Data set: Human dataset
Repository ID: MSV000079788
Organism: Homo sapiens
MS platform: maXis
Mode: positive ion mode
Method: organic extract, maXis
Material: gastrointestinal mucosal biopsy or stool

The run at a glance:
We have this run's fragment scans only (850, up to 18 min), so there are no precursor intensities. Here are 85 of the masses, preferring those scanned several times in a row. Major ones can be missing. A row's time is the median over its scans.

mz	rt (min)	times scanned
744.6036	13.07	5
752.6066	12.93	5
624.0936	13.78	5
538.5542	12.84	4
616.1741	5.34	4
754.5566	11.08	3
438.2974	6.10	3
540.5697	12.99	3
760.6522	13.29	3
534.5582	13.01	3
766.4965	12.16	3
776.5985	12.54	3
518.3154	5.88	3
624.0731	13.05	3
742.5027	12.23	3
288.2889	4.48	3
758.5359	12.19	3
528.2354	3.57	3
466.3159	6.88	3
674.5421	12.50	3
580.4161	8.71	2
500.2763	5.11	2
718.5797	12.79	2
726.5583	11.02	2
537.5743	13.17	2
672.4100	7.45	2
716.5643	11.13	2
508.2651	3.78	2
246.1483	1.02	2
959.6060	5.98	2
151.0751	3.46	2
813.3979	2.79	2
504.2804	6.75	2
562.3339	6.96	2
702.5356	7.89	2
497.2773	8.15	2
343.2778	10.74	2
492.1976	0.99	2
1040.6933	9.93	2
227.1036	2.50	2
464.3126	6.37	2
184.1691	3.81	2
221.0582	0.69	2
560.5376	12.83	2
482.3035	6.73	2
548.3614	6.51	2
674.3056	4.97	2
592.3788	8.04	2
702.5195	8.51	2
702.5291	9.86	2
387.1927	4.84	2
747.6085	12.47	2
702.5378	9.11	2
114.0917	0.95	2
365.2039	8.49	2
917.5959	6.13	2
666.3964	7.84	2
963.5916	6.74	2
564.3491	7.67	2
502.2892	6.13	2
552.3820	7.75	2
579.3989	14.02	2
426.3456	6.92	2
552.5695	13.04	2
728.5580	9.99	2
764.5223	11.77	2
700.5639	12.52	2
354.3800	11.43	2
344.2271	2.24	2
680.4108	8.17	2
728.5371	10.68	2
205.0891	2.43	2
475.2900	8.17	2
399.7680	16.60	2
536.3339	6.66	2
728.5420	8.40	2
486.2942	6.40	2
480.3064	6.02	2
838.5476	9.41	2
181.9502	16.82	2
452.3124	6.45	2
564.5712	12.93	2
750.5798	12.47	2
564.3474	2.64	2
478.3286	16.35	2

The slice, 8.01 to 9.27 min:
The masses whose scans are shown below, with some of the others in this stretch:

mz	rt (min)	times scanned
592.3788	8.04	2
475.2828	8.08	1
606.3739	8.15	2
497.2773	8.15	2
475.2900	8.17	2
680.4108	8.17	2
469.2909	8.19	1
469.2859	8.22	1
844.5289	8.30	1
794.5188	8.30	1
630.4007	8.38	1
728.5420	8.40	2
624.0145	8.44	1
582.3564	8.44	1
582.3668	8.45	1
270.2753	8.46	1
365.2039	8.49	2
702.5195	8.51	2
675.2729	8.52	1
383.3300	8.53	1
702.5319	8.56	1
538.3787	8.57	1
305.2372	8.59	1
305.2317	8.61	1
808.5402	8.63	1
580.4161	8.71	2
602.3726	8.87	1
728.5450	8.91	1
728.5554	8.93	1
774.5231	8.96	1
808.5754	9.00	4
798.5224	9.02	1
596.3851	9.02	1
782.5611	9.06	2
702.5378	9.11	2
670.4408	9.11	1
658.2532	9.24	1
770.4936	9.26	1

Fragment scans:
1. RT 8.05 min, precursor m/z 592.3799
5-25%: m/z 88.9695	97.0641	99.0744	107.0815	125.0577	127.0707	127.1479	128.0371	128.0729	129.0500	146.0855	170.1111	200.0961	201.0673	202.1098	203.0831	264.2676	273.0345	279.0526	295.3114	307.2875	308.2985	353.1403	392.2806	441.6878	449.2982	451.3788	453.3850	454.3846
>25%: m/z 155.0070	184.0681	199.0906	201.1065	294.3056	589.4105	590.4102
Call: By mass alone: 127.1479 C9H19+. No confident formula. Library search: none.

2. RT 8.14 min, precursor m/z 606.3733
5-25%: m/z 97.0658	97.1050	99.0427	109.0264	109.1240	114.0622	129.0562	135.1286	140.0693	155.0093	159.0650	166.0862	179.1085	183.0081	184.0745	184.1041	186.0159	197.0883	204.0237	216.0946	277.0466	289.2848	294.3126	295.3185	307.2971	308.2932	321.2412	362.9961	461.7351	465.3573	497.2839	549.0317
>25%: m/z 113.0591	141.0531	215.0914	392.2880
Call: Tentative composition C30H57NO9P+. This scan alone may not settle the call.
Peak formulas, by exact mass:
  m/z 97.0658 C6H9O+
  m/z 99.0427 C5H7O2+
  m/z 113.0591 C6H9O2+
  m/z 140.0693 C7H10NO2+
  m/z 141.0531 C7H9O3+
  m/z 155.0093 C3H8O5P+
  m/z 159.0650 C7H11O4+
  m/z 166.0862 C9H12NO2+
  m/z 186.0159 C3H9NO6P+
  m/z 215.0914 C10H15O5+
  m/z 294.3126 C20H40N+
  m/z 307.2971 C21H39O+
  m/z 308.2932 C20H38NO+
  m/z 321.2412 C20H33O3+
  m/z 392.2880 C20H43NO4P+
  m/z 465.3573 C28H49O5+
  m/z 497.2839 C23H46O9P+

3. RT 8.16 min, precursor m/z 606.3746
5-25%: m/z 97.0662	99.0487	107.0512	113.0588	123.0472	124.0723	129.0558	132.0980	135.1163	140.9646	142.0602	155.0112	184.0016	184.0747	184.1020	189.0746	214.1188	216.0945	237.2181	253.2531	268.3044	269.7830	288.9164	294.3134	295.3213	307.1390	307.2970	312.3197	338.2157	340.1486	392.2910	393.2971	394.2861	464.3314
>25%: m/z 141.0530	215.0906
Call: A weak lead: LPS 24:2, C30H56NO9P, [M+H]+. This scan alone may not settle the call.
Peak formulas, by exact mass:
  m/z 113.0588 C6H9O2+
  m/z 135.1163 C10H15+
  m/z 141.0530 C7H9O3+
  m/z 189.0746 C8H13O5+
  m/z 214.1188 C7H21NO4P+
  m/z 215.0906 C10H15O5+
  m/z 253.2531 C17H33O+
  m/z 294.3134 C20H40N+
  m/z 307.2970 C21H39O+
  m/z 340.1486 C13H27NO7P+
  m/z 393.2971 C24H41O4+

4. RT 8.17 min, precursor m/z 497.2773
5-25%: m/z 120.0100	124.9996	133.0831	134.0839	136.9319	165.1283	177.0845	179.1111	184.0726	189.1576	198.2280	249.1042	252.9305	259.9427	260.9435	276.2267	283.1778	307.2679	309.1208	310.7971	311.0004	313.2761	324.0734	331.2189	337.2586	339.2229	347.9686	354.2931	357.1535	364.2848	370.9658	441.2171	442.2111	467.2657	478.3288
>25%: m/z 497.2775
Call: Mass differences fit CH2O to 467.2657, C4H8 to 441.2171. No confident formula. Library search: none.

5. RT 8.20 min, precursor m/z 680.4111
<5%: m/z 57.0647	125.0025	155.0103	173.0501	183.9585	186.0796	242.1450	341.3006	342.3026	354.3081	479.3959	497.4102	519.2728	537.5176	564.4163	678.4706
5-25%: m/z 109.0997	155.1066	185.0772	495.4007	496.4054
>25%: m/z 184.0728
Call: A weak lead: PS 27:1;O, C33H62NO11P, [M+H]+.
Peak formulas, by exact mass:
  m/z 109.0997 C8H13+
  m/z 155.0103 C3H8O5P+
  m/z 155.1066 C9H15O2+
  m/z 495.4007 C30H55O5+

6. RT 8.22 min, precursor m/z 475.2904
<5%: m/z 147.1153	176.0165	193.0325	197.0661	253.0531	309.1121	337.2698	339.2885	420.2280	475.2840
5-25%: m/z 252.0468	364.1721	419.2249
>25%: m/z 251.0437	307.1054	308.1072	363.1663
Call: Tentative composition C28H40N2NaO3+. This scan alone may not settle the call.
Peak formulas, by exact mass:
  m/z 307.1054 C16H16N2NaO3+
  m/z 363.1663 C20H24N2NaO3+

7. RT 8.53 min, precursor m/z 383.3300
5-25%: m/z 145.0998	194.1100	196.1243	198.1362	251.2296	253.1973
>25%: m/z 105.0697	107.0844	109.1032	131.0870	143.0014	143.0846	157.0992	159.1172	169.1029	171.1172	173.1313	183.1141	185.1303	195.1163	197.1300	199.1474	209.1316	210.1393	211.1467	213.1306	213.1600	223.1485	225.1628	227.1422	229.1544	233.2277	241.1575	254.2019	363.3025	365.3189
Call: Tentative composition C27H43O+.
Peak formulas, by exact mass:
  m/z 105.0697 C8H9+
  m/z 107.0844 C8H11+
  m/z 143.0846 C11H11+
  m/z 145.0998 C11H13+
  m/z 157.0992 C12H13+
  m/z 159.1172 C12H15+
  m/z 171.1172 C13H15+
  m/z 173.1313 C13H17+
  m/z 185.1303 C14H17+
  m/z 195.1163 C15H15+
  m/z 197.1300 C15H17+
  m/z 199.1474 C15H19+
  m/z 209.1316 C16H17+
  m/z 211.1467 C16H19+
  m/z 225.1628 C17H21+
  m/z 227.1422 C16H19O+
  m/z 233.2277 C17H29+
  m/z 241.1575 C17H21O+
  m/z 365.3189 C27H41+

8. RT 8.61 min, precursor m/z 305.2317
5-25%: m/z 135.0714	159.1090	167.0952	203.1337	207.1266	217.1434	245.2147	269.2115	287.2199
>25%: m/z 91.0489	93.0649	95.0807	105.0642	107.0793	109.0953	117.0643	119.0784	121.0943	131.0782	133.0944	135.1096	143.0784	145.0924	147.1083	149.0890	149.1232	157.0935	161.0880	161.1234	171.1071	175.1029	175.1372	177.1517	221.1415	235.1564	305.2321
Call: Mass differences fit H2O to 287.2199, 2 H2O to 269.2115. By mass alone: 105.0642 C3H9N2O2+. No confident formula. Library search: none.

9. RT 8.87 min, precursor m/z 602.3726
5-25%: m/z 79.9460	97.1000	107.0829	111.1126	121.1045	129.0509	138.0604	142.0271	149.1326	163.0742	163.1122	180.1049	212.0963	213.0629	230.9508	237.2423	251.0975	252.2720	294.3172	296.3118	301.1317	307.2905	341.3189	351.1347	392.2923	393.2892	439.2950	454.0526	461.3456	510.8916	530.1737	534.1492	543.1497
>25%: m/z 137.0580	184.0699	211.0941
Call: By mass alone: 149.1326 C11H17+, 97.1000 C7H13+. No confident formula. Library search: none.

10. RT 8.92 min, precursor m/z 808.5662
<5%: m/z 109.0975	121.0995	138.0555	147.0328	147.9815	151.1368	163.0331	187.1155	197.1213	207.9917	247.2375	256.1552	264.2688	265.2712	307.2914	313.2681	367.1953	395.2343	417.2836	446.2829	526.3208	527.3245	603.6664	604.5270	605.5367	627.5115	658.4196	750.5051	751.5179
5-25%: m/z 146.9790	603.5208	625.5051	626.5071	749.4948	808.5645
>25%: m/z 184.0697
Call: Tentative composition C42H83NO11P+. The call may need more than this one scan.

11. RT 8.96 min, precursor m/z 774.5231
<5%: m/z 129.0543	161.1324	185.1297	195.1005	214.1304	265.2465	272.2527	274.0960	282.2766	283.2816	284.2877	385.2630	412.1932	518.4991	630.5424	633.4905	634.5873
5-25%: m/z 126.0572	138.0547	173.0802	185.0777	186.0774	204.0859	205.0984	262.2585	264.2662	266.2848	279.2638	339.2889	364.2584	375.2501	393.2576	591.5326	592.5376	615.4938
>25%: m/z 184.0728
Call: Tentative composition C41H77NO10P+.
Peak formulas, by exact mass:
  m/z 129.0543 C6H9O3+
  m/z 138.0547 C7H8NO2+
  m/z 161.1324 C12H17+
  m/z 173.0802 C8H13O4+
  m/z 195.1005 C11H15O3+
  m/z 204.0859 C8H14NO5+
  m/z 205.0984 C9H18O3P+
  m/z 264.2662 C18H34N+
  m/z 266.2848 C18H36N+
  m/z 282.2766 C18H36NO+
  m/z 339.2889 C21H39O3+
  m/z 364.2584 C18H39NO4P+
  m/z 375.2501 C23H35O4+
  m/z 393.2576 C30H33+
  m/z 591.5326 C38H71O4+
  m/z 615.4938 C39H67O5+
  m/z 630.5424 C40H72NO4+

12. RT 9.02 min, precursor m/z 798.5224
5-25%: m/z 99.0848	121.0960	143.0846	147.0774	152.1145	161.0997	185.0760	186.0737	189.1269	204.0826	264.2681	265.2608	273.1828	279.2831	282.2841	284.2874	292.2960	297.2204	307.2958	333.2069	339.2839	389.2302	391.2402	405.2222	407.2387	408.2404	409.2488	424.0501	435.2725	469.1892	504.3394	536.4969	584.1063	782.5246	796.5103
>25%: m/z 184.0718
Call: Tentative composition C41H78NNaO10P+. This ion alone may not settle the call.
Peak formulas, by exact mass:
  m/z 143.0846 C11H11+
  m/z 147.0774 C8H12NaO+
  m/z 189.1269 C13H17O+
  m/z 204.0826 C6H15NNaO5+
  m/z 264.2681 C18H34N+
  m/z 292.2960 C18H39NNa+
  m/z 339.2839 C19H40NaO3+

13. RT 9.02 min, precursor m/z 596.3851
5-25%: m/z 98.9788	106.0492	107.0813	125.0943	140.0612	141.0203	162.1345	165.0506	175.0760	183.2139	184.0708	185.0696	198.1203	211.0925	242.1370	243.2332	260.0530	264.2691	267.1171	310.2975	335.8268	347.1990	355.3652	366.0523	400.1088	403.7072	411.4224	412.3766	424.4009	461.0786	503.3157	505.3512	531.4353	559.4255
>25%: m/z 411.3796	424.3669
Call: A weak lead: LPS 23:0, C29H58NO9P, [M+H]+. This scan alone may not settle the call.
Peak formulas, by exact mass:
  m/z 106.0492 C3H8NO3+
  m/z 125.0943 C8H13O+
  m/z 175.0760 C11H11O2+
  m/z 242.1370 C12H20NO4+
  m/z 243.2332 C15H31O2+
  m/z 264.2691 C18H34N+
  m/z 347.1990 C17H32O5P+
  m/z 411.3796 C26H51O3+
  m/z 412.3766 C25H50NO3+

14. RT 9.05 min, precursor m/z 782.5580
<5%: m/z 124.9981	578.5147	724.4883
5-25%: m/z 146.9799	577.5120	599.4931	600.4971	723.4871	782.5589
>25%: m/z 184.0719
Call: Tentative composition C42H82NNaO8P+.
Peak formulas, by exact mass:
  m/z 146.9799 C2H5NaO4P+
  m/z 723.4871 C39H73NaO8P+
  m/z 782.5589 precursor

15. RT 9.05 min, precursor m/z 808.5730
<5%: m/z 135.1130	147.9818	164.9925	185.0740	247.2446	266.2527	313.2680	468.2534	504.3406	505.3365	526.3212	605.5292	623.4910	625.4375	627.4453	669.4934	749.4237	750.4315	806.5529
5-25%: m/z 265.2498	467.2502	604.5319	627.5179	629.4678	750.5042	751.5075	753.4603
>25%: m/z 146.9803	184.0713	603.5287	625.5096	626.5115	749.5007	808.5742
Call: Tentative composition C44H84NNaO8P+. This scan alone may not settle the call.
Peak formulas, by exact mass:
  m/z 146.9803 C2H5NaO4P+
  m/z 467.2502 C23H41NaO6P+
  m/z 749.5007 C41H75NaO8P+
  m/z 808.5742 precursor

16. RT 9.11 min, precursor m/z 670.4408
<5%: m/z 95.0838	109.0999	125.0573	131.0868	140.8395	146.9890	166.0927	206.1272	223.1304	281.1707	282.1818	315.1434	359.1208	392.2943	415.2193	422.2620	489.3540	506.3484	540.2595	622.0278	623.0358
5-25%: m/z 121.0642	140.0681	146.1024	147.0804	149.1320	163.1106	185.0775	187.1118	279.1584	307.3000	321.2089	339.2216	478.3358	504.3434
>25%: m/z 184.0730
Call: PC 28:4, C36H64NO8P, [M+H]+; phosphatidylcholine by its class-specific fragments.
Peak formulas, by exact mass:
  m/z 109.0999 C8H13+
  m/z 121.0642 C8H9O+
  m/z 147.0804 C10H11O+
  m/z 149.1320 C11H17+
  m/z 163.1106 C11H15O+
  m/z 187.1118 C13H15O+
  m/z 279.1584 C16H23O4+
  m/z 307.3000 C21H39O+
  m/z 392.2943 C20H43NO4P+
  m/z 422.2620 C20H41NO6P+
  m/z 489.3540 C30H49O5+

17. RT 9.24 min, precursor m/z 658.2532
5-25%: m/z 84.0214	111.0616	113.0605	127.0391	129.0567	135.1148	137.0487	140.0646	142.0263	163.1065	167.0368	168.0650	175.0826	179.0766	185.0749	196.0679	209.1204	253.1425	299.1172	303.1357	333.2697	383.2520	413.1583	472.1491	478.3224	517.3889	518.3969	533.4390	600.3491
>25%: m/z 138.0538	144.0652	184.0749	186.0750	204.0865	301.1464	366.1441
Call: By mass alone: 144.0652 C6H10NO3+, 113.0605 C6H9O2+. No confident formula. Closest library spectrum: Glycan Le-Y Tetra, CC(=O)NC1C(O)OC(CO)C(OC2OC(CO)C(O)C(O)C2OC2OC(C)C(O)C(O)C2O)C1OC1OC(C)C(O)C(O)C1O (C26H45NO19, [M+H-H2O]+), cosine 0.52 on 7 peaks; too weak to name it.

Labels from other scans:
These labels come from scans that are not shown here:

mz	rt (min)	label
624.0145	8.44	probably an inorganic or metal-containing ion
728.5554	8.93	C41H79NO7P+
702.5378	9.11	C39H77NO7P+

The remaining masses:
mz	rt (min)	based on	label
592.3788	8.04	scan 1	unlabelled
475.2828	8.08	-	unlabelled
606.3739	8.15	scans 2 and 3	tentatively LPS 24:2, C30H56NO9P [M+H]+
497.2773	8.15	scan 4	unlabelled
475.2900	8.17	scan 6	tentatively C28H40N2NaO3+
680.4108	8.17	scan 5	tentatively PS 27:1;O, C33H62NO11P [M+H]+
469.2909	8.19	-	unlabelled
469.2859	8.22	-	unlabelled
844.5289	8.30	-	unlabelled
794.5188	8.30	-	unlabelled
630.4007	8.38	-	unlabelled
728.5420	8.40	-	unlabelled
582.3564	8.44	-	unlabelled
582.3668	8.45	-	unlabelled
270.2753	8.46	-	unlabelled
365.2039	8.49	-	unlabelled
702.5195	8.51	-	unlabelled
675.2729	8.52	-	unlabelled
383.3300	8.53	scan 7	tentatively C27H43O+
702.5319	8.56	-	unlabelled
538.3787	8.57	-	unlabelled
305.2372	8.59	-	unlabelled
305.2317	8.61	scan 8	unlabelled
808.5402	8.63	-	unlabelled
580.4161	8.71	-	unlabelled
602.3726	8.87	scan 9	unlabelled
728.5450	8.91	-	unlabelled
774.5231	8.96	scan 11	tentatively C41H77NO10P+
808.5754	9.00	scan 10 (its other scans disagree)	tentatively C42H83NO11P+
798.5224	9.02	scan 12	tentatively C41H78NNaO10P+
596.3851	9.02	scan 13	tentatively LPS 23:0, C29H58NO9P [M+H]+
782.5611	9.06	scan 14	tentatively C42H82NNaO8P+
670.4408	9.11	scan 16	PC 28:4, C36H64NO8P [M+H]+
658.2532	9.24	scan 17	unlabelled
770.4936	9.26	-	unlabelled